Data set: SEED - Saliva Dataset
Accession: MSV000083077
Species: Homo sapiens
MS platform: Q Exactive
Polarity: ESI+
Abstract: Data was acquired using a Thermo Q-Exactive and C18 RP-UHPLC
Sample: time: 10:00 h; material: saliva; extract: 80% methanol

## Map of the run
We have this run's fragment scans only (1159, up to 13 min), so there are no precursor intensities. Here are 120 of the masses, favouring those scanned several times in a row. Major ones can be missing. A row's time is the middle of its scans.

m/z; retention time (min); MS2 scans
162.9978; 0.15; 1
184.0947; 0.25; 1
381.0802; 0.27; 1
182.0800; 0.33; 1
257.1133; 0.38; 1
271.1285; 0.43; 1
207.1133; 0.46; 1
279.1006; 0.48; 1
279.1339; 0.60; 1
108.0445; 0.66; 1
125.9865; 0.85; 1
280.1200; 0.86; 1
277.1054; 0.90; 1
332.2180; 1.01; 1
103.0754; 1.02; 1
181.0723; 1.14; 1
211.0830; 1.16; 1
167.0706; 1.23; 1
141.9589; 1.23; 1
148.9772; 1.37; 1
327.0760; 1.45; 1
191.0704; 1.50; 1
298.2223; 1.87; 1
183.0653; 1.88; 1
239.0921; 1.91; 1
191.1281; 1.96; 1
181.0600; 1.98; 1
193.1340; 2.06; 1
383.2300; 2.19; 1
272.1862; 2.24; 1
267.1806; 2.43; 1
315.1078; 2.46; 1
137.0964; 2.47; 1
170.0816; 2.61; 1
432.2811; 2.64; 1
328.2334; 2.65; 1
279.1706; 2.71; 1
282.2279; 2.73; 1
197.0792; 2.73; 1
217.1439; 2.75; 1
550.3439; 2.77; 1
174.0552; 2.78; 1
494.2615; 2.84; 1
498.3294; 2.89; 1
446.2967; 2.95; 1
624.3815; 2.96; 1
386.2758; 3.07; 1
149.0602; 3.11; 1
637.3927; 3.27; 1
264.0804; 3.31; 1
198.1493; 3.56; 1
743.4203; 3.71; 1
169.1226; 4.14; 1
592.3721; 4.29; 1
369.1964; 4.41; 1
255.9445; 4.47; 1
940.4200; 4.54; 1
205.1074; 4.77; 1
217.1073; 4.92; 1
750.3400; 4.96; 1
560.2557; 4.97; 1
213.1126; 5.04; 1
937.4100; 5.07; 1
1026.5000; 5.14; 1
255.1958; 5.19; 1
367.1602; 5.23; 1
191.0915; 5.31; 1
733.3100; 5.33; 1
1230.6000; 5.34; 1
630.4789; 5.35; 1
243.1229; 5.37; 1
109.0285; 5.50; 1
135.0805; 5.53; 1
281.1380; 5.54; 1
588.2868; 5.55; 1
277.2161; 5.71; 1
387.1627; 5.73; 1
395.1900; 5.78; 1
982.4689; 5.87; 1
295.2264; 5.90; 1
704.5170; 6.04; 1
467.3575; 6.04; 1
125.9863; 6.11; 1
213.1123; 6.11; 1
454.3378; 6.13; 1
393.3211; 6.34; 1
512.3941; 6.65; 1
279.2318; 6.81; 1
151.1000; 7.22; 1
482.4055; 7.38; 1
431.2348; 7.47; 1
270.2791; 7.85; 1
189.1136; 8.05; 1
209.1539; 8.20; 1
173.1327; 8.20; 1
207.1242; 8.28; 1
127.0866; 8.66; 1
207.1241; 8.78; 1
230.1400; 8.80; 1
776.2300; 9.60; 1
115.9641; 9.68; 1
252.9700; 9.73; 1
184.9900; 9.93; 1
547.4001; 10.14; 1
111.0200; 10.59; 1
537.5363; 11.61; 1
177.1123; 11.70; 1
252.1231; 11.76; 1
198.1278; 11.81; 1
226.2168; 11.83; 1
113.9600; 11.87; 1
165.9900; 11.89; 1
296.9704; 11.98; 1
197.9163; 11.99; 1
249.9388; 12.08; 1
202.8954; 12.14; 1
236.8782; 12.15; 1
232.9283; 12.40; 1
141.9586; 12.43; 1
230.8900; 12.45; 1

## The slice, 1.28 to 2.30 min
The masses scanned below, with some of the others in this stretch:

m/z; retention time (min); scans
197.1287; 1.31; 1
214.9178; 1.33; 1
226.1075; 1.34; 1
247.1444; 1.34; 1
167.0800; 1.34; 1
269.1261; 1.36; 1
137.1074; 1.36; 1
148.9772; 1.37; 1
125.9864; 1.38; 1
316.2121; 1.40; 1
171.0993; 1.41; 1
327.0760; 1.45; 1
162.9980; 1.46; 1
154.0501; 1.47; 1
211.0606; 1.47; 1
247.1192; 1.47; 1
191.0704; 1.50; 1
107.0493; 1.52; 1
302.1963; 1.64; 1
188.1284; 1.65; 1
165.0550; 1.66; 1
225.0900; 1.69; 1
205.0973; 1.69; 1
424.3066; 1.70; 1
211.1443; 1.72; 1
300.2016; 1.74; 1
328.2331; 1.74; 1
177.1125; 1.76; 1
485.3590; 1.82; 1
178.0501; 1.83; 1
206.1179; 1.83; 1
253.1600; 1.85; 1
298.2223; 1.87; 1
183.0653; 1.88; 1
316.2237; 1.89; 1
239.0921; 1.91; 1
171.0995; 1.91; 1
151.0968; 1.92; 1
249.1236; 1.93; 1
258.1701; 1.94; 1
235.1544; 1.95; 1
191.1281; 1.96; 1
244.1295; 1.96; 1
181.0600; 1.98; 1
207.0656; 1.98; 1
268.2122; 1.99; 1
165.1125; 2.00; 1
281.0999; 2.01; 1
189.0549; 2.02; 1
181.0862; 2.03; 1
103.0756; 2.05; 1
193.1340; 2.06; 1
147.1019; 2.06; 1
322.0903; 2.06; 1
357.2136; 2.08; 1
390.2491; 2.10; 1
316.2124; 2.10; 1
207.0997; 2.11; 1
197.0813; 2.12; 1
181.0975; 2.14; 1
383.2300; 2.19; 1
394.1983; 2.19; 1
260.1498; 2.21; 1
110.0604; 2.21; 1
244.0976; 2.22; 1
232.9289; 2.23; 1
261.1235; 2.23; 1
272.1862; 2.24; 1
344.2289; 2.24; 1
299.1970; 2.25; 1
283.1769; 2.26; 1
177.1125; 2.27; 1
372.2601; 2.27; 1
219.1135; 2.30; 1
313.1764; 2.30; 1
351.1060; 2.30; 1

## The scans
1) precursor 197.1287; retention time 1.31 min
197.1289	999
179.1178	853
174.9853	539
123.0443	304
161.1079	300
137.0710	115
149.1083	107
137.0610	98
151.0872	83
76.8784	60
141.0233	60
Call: C10H17N2O2+; most likely C10H16N2O2 as [M+H]+. No structure assigned. Confidence 0.72.
Peak formulas, by exact mass: 123.0443: C7H7O2+ loss of C3H10N2; 137.0610: C8H9O2+ loss of C2H8N2; 137.0710: C7H9N2O+ loss of C3H8O; 149.1083: C9H13N2+ loss of CH4O2; 151.0872: C8H11N2O+ loss of C2H6O; 161.1079: C10H13N2+ loss of 2 H2O; 179.1178: C10H15N2O+ loss of H2O; 197.1289: C10H17N2O2+ precursor

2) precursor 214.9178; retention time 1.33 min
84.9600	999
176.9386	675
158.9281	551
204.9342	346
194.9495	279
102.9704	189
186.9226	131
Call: Reads as inorganic or metal-containing ion. Confidence 0.80.

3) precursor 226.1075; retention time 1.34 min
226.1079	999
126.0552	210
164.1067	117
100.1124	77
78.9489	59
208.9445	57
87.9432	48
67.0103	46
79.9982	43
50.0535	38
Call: Ion formula probably C11H16NO4+. Confidence 0.68.
Peak formulas, by exact mass: 126.0552: C6H8NO2+ loss of C5H8O2; 164.1067: C10H14NO+ loss of CH2O3; 226.1079: C11H16NO4+ precursor

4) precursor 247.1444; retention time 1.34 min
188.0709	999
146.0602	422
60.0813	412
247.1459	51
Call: Hypaphorine, C[N+](C)(C)C(Cc1c[nH]c2ccccc12)C(=O)O; C14H19N2O2, [M]+. No standard was run. Confidence 0.90. Likely class: Carboxylic acids and derivatives.
Candidates for C14H19N2O2 [M]+, with the chance of each: Hypaphorine, C[N+](C)(C)C(Cc1c[nH]c2ccccc12)C(=O)O, p=0.90; none of these, p=0.10
Peak formulas, by exact mass: 60.0813: C3H10N+ protonated trimethylamine; 146.0602: C9H8NO+ loss of C5H11NO; 188.0709: C11H10NO2+ from *C(Cc1c[nH]c2ccccc12)C(=O)O; 247.1459: C14H19N2O2+ precursor

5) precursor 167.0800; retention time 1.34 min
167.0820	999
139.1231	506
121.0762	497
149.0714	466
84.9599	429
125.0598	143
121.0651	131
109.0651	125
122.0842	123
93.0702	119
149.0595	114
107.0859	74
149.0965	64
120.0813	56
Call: Small ions: 125.0598 C7H9O2+, 121.0762 C7H9N2+, 121.0651 C8H9O+, 120.0813 C8H10N+, 109.0651 C7H9O+, 93.0702 C7H9+.

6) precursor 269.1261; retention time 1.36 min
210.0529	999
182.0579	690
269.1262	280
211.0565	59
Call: Likely Hypaphorine, C[N+](C)(C)C(Cc1c[nH]c2ccccc12)C(=O)O (C14H18N2O2, [M+Na]+). Confidence 0.81.
Candidates, with the chance of each: Hypaphorine, C[N+](C)(C)C(Cc1c[nH]c2ccccc12)C(=O)O as [M+Na]+, p=0.81; 3-(1H-indol-3-yl)-2-(propylamino)propanoic acid, CCCNC(Cc1c[nH]c2ccccc12)C(=O)O as [M+Na]+, p=0.07; none of these, p=0.12
Peak formulas, by exact mass: 182.0579: C10H9NNaO+ loss of C4H9NO; 210.0529: C11H9NNaO2+ loss of C3H9N; 269.1262: C14H18N2NaO2+ precursor

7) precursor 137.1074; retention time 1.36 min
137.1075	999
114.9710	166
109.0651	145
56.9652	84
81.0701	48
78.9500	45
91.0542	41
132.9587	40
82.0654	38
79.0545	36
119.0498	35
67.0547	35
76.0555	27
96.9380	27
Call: Ion formula probably C8H13N2+.

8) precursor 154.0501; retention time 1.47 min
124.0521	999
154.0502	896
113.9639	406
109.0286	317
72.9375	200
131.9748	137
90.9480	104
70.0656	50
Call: Ion formula probably C7H8NO3+.

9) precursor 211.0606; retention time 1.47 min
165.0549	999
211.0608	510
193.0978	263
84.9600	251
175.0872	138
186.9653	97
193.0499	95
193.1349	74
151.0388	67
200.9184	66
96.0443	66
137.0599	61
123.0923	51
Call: C10H11O5+; most likely C10H10O5 as [M+H]+. No structure assigned. Confidence 0.99.
Candidates for C10H10O5 [M+H]+, with the chance of each: Vanilpyruvic acid, COc1cc(CC(=O)C(=O)O)ccc1O, p=0.05; 3,5-dihydroxy-7-methoxy-2,3-dihydrochromen-4-one, COc1cc(O)c2c(c1)OCC(O)C2=O, p=0.05; none of these, p=0.90
Peak formulas, by exact mass: 137.0599: C8H9O2+ loss of C2H2O3; 151.0388: C8H7O3+ loss of C2H4O2; 165.0549: C9H9O3+ loss of CH2O2; 193.0499: C10H9O4+ loss of H2O; 211.0608: C10H11O5+ precursor

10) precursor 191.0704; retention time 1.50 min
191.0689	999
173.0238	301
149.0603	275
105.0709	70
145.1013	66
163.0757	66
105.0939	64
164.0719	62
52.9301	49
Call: Neutral losses: CO to 163.0757, C2H2O to 149.0603, C3H2O3 to 105.0709.

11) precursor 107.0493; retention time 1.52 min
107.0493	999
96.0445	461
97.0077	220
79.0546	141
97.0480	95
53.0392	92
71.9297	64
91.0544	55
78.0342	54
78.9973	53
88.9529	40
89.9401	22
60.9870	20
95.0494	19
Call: Composition C7H7O+; not identified further.

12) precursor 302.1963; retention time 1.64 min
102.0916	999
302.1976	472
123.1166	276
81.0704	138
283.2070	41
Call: Tentatively CC1(C)CC(OC(=O)CCC(=O)O)CC(C)(C)N1CCO (C15H27NO5, [M+H]+). Confidence 0.65.
Candidates for C15H27NO5 [M+H]+, with the chance of each: CC1(C)CC(OC(=O)CCC(=O)O)CC(C)(C)N1CCO, p=0.65; CC1(C)CC(O)CC(C)(C)N1CCOC(=O)CCC(=O)O, p=0.05; CCON1C(C)(C)CC(OC(=O)CCC(=O)O)CC1(C)C, p=0.04; CC(O)N1C(C)(C)CC(OC(=O)CCC(=O)O)CC1(C)C, p=0.03; none of these, p=0.23
Peak formulas, by exact mass: 81.0704: C6H9+; 102.0916: C5H12NO+; 123.1166: C9H15+ loss of C6H13NO5; 302.1976: C15H28NO5+ precursor

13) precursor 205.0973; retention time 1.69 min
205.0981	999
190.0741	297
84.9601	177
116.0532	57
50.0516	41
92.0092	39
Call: C11H13N2O2+; most likely C11H12N2O2 as [M+H]+. No structure assigned.

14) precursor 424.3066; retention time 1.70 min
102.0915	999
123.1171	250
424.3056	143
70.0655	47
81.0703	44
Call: C24H42NO5+; most likely C24H41NO5 as [M+H]+. No structure assigned. Confidence 0.88.
Peak formulas, by exact mass: 70.0655: C4H8N+; 81.0703: C6H9+; 102.0915: C5H12NO+; 123.1171: C9H15+; 424.3056: C24H42NO5+ precursor

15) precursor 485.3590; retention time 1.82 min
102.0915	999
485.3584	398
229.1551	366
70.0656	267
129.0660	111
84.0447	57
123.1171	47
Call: C26H49N2O6+; most likely C26H48N2O6 as [M+H]+. No structure assigned. Confidence 0.97.
Candidates for C26H48N2O6 [M+H]+, with the chance of each: CC1(C)CC(OC(=O)CCC(=O)OC2CC(C)(C)N(CCO)C(C)(C)C2)CC(C)(C)N1CCO, p=0.45; CC(O)N1C(C)(C)CC(OC(=O)CCC(=O)OC2CC(C)(C)N(C(C)O)C(C)(C)C2)CC1(C)C, p=0.16; CCON1C(C)(C)CC(OC(=O)CCC(=O)OC2CC(C)(C)N(OCC)C(C)(C)C2)CC1(C)C, p=0.13; CC1(C)CC(C(CC(=O)O)(C(=O)O)C2CC(C)(C)N(CCO)C(C)(C)C2)CC(C)(C)N1CCO, p=0.04; none of these, p=0.22
Peak formulas, by exact mass: 70.0656: C4H8N+; 84.0447: C4H6NO+; 102.0915: C5H12NO+; 123.1171: C9H15+; 129.0660: C5H9N2O2+; 229.1551: C11H21N2O3+; 485.3584: C26H49N2O6+ precursor

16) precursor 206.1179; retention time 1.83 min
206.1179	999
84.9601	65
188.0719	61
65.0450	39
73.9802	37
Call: Ion formula probably C12H16NO2+. This scan alone may not settle the call.

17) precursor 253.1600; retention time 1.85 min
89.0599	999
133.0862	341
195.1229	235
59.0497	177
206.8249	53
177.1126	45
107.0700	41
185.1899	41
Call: Small ions: 133.0862 C6H13O3+, 89.0599 C4H9O2+, 59.0497 C3H7O+. Possible markers: 133.0862 (polyethylene glycol unit), 89.0599 (polyethylene glycol unit).

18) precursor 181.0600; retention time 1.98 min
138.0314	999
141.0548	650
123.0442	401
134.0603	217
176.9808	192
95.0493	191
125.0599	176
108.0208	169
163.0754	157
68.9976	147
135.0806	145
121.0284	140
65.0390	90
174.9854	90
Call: Ion formula probably C8H9N2O3+. Confidence 0.81.
Peak formulas, by exact mass: 65.0390: C5H5+ loss of C3H4N2O3; 68.9976: C3HO2+ loss of C5H8N2O; 95.0493: C6H7O+ loss of C2H2N2O2; 108.0208: C6H4O2+•; 121.0284: C7H5O2+ loss of CH4N2O; 123.0442: C7H7O2+ loss of CH2N2O; 125.0599: C7H9O2+ loss of CN2O; 138.0314: C7H6O3+•; 141.0548: C7H9O3+ loss of CN2

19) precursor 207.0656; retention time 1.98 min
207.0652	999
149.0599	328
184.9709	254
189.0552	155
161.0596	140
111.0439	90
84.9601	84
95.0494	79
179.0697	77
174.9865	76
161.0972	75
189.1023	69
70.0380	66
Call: Composition C11H11O4+; not identified further. Confidence 0.98.
Peak formulas, by exact mass: 95.0494: C6H7O+ loss of C5H4O3; 111.0439: C6H7O2+ loss of C5H4O2; 149.0599: C9H9O2+ loss of C2H2O2; 161.0596: C10H9O2+ loss of CH2O2; 179.0697: C10H11O3+ loss of CO; 189.0552: C11H9O3+ loss of H2O; 207.0652: C11H11O4+ precursor

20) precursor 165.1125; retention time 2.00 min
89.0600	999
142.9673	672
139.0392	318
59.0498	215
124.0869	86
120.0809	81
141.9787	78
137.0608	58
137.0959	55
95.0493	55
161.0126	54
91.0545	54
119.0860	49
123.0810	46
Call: C7H17O4+; most likely C7H16O4 as [M+H]+. No structure assigned. Confidence 0.96. Likely class: Organooxygen compounds.
Peak formulas, by exact mass: 59.0498: C3H7O+ loss of C4H10O3; 89.0600: C4H9O2+ loss of C3H8O2; 95.0493: C6H7O+

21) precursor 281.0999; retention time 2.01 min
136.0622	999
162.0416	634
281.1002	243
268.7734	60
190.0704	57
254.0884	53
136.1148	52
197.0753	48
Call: Ion formula probably C10H13N6O4+. Confidence 0.51.
Candidates for C10H12N6O4 [M+H]+, with the chance of each: 3-hydroxy-2-(7H-purin-6-ylcarbamoylamino)butanoic acid, CC(O)C(NC(=O)Nc1ncnc2nc[nH]c12)C(=O)O, p=0.14; none of these, p=0.86
Peak formulas, by exact mass: 136.0622: C5H6N5+ loss of C5H7NO4; 162.0416: C6H4N5O+ loss of C4H9NO3; 254.0884: C9H12N5O4+ loss of HCN; 281.1002: C10H13N6O4+ precursor

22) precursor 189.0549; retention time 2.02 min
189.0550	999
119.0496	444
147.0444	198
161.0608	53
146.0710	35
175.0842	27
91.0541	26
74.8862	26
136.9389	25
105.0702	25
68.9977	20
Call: Composition C11H9O3+; not identified further. Confidence 1.00.
Peak formulas, by exact mass: 68.9977: C3HO2+ loss of C8H8O; 91.0541: C7H7+ loss of C4H2O3; 105.0702: C8H9+ loss of C3O3; 119.0496: C8H7O+ loss of C3H2O2; 147.0444: C9H7O2+ loss of C2H2O; 161.0608: C10H9O2+ loss of CO; 189.0550: C11H9O3+ precursor

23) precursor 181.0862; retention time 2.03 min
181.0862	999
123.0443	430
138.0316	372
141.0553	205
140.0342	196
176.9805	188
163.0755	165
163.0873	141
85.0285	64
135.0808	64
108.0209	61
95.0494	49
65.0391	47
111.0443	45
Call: Composition C10H13O3+; not identified further. Confidence 0.99.
Peak formulas, by exact mass: 65.0391: C5H5+ loss of C5H8O3; 85.0285: C4H5O2+ loss of C6H8O; 95.0494: C6H7O+ loss of C4H6O2; 108.0209: C6H4O2+•; 111.0443: C6H7O2+ loss of C4H6O; 123.0443: C7H7O2+ loss of C3H6O; 135.0808: C9H11O+ loss of CH2O2; 138.0316: C7H6O3+•; 141.0553: C7H9O3+ loss of C3H4; 163.0755: C10H11O2+ loss of H2O; 181.0862: C10H13O3+ precursor

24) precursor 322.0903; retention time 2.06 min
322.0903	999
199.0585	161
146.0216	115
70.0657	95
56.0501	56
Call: C13H17NNaO7+; most likely C13H17NO7 as [M+Na]+. No structure assigned. Confidence 0.99. Likely class: Pyridines and derivatives.
Candidates for C13H17NO7 [M+Na]+, with the chance of each: COC1OC(COC(=O)c2ccccn2)C(O)C(O)C1O, p=0.17; COC1OC(COC(=O)c2cccnc2)C(O)C(O)C1O (in silico), p=0.15; COC1C(O)C(O)C(O)C(O)C1OC(=O)c1cccnc1, p=0.06; none of these, p=0.62
Peak formulas, by exact mass: 56.0501: C3H6N+; 70.0657: C4H8N+; 146.0216: C6H5NNaO2+ loss of C7H12O5; 199.0585: C7H12NaO5+ loss of C6H5NO2; 322.0903: C13H17NNaO7+ precursor

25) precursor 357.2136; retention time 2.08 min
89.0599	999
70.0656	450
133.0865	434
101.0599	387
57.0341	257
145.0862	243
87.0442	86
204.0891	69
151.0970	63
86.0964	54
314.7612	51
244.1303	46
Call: Tentative formulas, best first: C16H29N4O5+, score 0.71. If right, neutral C16H28N4O5, [M+H]+. Assuming C16H29N4O5+: peaks explained: 244.1303 C10H18N3O4+, 151.0970 C6H15O4+, 145.0862 C7H13O3+, 133.0865 C6H13O3+, 101.0599 C5H9O2+, 89.0599 C4H9O2+, 87.0442 C4H7O2+, 86.0964 C5H12N+, 70.0656 C4H8N+, 57.0341 C3H5O+.

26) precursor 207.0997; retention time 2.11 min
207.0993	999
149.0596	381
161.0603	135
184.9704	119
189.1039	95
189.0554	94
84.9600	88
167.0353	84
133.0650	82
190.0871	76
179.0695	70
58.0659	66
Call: Neutral losses: C2H4 to 179.0695. Small ions: 58.0659 C3H8N+.

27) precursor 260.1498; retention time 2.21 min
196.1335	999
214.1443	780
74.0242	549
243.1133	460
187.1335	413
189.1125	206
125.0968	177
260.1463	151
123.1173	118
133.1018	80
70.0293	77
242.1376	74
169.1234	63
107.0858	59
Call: C12H22NO5+; most likely C12H21NO5 as [M+H]+. No structure assigned. Confidence 0.95.
Peak formulas, by exact mass: 70.0293: C3H4NO+ loss of C9H18O4; 74.0242: C2H4NO2+ loss of C10H18O3; 107.0858: C8H11+ loss of C4H11NO5; 123.1173: C9H15+ loss of C3H7NO5; 125.0968: C8H13O+ loss of C4H9NO4; 133.1018: C10H13+; 169.1234: C10H17O2+ loss of C2H5NO3; 187.1335: C10H19O3+ loss of C2H3NO2; 189.1125: C9H17O4+ loss of C3H5NO; 196.1335: C11H18NO2+ loss of CH2O2 + H2O; 214.1443: C11H20NO3+ loss of CH2O2

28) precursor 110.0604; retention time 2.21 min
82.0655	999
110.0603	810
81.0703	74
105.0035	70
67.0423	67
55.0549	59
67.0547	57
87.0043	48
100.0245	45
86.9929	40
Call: Composition C6H8NO+; not identified further. Confidence 1.00.
Peak formulas, by exact mass: 55.0549: C4H7+ loss of C2HNO; 67.0547: C5H7+ loss of HNCO; 82.0655: C5H8N+ loss of CO; 110.0603: C6H8NO+ precursor

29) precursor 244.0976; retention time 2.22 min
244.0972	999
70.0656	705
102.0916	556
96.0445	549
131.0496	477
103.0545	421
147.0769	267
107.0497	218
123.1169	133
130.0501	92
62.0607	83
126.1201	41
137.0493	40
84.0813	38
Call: Ion formula probably C14H14NO3+. Confidence 0.84.
Peak formulas, by exact mass: 62.0607: C2H8NO+ loss of C12H6O2; 70.0656: C4H8N+ loss of C10H6O3; 96.0445: C5H6NO+ loss of C9H8O2; 103.0545: C8H7+ loss of C6H7NO3; 107.0497: C7H7O+ loss of C7H7NO2; 130.0501: C5H8NO3+ loss of C9H6; 131.0496: C9H7O+ loss of C5H7NO2; 244.0972: C14H14NO3+ precursor

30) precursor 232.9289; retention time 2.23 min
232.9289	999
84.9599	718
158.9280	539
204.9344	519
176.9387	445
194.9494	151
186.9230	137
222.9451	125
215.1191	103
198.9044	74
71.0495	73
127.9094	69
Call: Reads as inorganic or metal-containing ion. Confidence 0.80.

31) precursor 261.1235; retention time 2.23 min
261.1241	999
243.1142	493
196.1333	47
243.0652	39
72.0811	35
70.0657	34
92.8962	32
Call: C14H17N2O3+; most likely C14H16N2O3 as [M+H]+. No structure assigned. Confidence 0.92.
Peak formulas, by exact mass: 70.0657: C4H8N+ loss of C10H9NO3; 72.0811: C4H10N+ loss of C10H7NO3; 243.1142: C14H15N2O2+ loss of H2O; 261.1241: C14H17N2O3+ precursor

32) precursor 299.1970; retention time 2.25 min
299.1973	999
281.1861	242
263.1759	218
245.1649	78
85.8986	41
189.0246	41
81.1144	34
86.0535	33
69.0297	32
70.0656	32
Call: Ion formula probably C15H27N2O4+. Confidence 0.83.
Peak formulas, by exact mass: 70.0656: C4H8N+; 245.1649: C15H21N2O+ loss of 3 H2O; 263.1759: C15H23N2O2+ loss of 2 H2O; 281.1861: C15H25N2O3+ loss of H2O; 299.1973: C15H27N2O4+ precursor

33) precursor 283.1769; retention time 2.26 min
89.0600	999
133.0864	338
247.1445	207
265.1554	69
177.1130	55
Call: Likely Hexaethylene glycol, OCCOCCOCCOCCOCCOCCO or a close isomer (C12H26O7, [M+H]+). Confidence 0.79. Likely class: Organooxygen compounds.
Candidates for C12H26O7 [M+H]+, with the chance of each: Hexaethylene glycol, OCCOCCOCCOCCOCCOCCO, p=0.40; none of these, p=0.60
Peak formulas, by exact mass: 89.0600: C4H9O2+ loss of C8H18O5; 133.0864: C6H13O3+ loss of C6H14O4; 177.1130: C8H17O4+ loss of C4H10O3

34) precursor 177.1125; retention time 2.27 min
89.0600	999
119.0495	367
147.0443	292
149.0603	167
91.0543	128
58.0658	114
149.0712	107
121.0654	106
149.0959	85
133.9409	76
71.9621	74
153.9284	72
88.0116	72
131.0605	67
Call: Composition C8H17O4+; not identified further.

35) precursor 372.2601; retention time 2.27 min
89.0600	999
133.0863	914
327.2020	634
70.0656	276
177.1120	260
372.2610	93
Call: Ion formula probably C16H38NO8+. Confidence 0.87. Likely class: Organooxygen compounds.
Peak formulas, by exact mass: 89.0600: C4H9O2+; 133.0863: C6H13O3+; 177.1120: C8H17O4+; 327.2020: C14H31O8+ loss of C2H7N; 372.2610: C16H38NO8+ precursor

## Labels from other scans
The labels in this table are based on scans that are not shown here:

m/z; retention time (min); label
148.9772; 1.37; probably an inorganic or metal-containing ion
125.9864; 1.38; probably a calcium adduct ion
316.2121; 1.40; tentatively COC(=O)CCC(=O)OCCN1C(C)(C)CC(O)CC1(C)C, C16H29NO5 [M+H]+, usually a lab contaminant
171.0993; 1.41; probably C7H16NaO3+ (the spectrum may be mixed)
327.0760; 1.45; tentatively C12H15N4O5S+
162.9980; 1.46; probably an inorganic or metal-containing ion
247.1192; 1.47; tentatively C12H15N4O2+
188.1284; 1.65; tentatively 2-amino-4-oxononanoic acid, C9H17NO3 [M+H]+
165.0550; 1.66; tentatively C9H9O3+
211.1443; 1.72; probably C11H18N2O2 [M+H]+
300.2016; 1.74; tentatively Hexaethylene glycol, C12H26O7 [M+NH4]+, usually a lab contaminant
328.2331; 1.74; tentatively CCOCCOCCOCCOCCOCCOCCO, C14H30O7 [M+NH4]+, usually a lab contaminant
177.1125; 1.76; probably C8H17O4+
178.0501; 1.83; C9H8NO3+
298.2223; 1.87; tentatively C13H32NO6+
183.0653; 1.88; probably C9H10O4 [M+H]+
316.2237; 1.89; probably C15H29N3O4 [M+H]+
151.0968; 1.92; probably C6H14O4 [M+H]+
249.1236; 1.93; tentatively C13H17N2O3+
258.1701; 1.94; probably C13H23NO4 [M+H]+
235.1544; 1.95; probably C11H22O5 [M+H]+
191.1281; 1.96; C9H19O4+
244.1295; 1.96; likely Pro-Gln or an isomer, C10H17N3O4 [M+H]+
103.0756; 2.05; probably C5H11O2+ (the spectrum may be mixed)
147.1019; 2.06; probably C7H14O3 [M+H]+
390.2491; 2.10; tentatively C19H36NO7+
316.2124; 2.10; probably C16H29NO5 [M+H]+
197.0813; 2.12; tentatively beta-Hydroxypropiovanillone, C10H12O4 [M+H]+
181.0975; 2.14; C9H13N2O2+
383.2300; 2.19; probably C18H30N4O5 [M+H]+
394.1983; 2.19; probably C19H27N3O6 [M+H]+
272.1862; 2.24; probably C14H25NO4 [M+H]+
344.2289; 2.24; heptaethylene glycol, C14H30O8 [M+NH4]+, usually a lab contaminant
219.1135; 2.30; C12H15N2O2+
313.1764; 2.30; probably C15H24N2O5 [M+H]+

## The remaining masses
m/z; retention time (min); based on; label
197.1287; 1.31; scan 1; probably C10H16N2O2 [M+H]+
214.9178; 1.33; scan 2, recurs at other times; probably an inorganic or metal-containing ion (perhaps background, or a peak's tail)
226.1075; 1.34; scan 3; tentatively C11H16NO4+
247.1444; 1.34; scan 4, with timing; Hypaphorine, C14H19N2O2 [M]+, though it may just be [M+H]+ of the molecule that gives 269.1261 (likely Hypaphorine)
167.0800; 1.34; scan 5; unlabelled
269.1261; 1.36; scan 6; likely Hypaphorine, C14H18N2O2 [M+Na]+
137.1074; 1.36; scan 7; tentatively C8H13N2+
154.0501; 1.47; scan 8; tentatively C7H8NO3+
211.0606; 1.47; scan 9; probably C10H10O5 [M+H]+
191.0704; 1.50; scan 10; unlabelled
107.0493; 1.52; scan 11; probably C7H7O+
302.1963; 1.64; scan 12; tentatively CC1(C)CC(OC(=O)CCC(=O)O)CC(C)(C)N1CCO, C15H27NO5 [M+H]+, usually a lab contaminant
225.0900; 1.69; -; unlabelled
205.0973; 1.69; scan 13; probably C11H12N2O2 [M+H]+
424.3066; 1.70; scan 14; probably C24H41NO5 [M+H]+
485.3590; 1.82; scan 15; probably C26H48N2O6 [M+H]+
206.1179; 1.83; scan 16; tentatively C12H16NO2+
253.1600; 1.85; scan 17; unlabelled
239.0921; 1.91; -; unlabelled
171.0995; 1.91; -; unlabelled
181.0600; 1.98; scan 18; tentatively C8H9N2O3+
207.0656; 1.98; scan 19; C11H11O4+
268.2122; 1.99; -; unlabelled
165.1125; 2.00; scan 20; probably C7H16O4 [M+H]+
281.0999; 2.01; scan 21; tentatively C10H13N6O4+
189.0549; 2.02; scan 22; C11H9O3+
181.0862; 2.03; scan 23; C10H13O3+
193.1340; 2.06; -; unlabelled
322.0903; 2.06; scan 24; probably C13H17NO7 [M+Na]+
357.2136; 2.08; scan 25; unlabelled
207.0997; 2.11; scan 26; unlabelled
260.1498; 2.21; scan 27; probably C12H21NO5 [M+H]+
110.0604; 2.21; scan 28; C6H8NO+
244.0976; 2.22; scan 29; tentatively C14H14NO3+
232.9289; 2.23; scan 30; probably an inorganic or metal-containing ion
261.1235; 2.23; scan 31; probably C14H16N2O3 [M+H]+
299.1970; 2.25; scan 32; tentatively C15H27N2O4+
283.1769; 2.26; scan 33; likely Hexaethylene glycol or an isomer, C12H26O7 [M+H]+, usually a lab contaminant
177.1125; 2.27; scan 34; probably C8H17O4+
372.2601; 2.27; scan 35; tentatively C16H38NO8+
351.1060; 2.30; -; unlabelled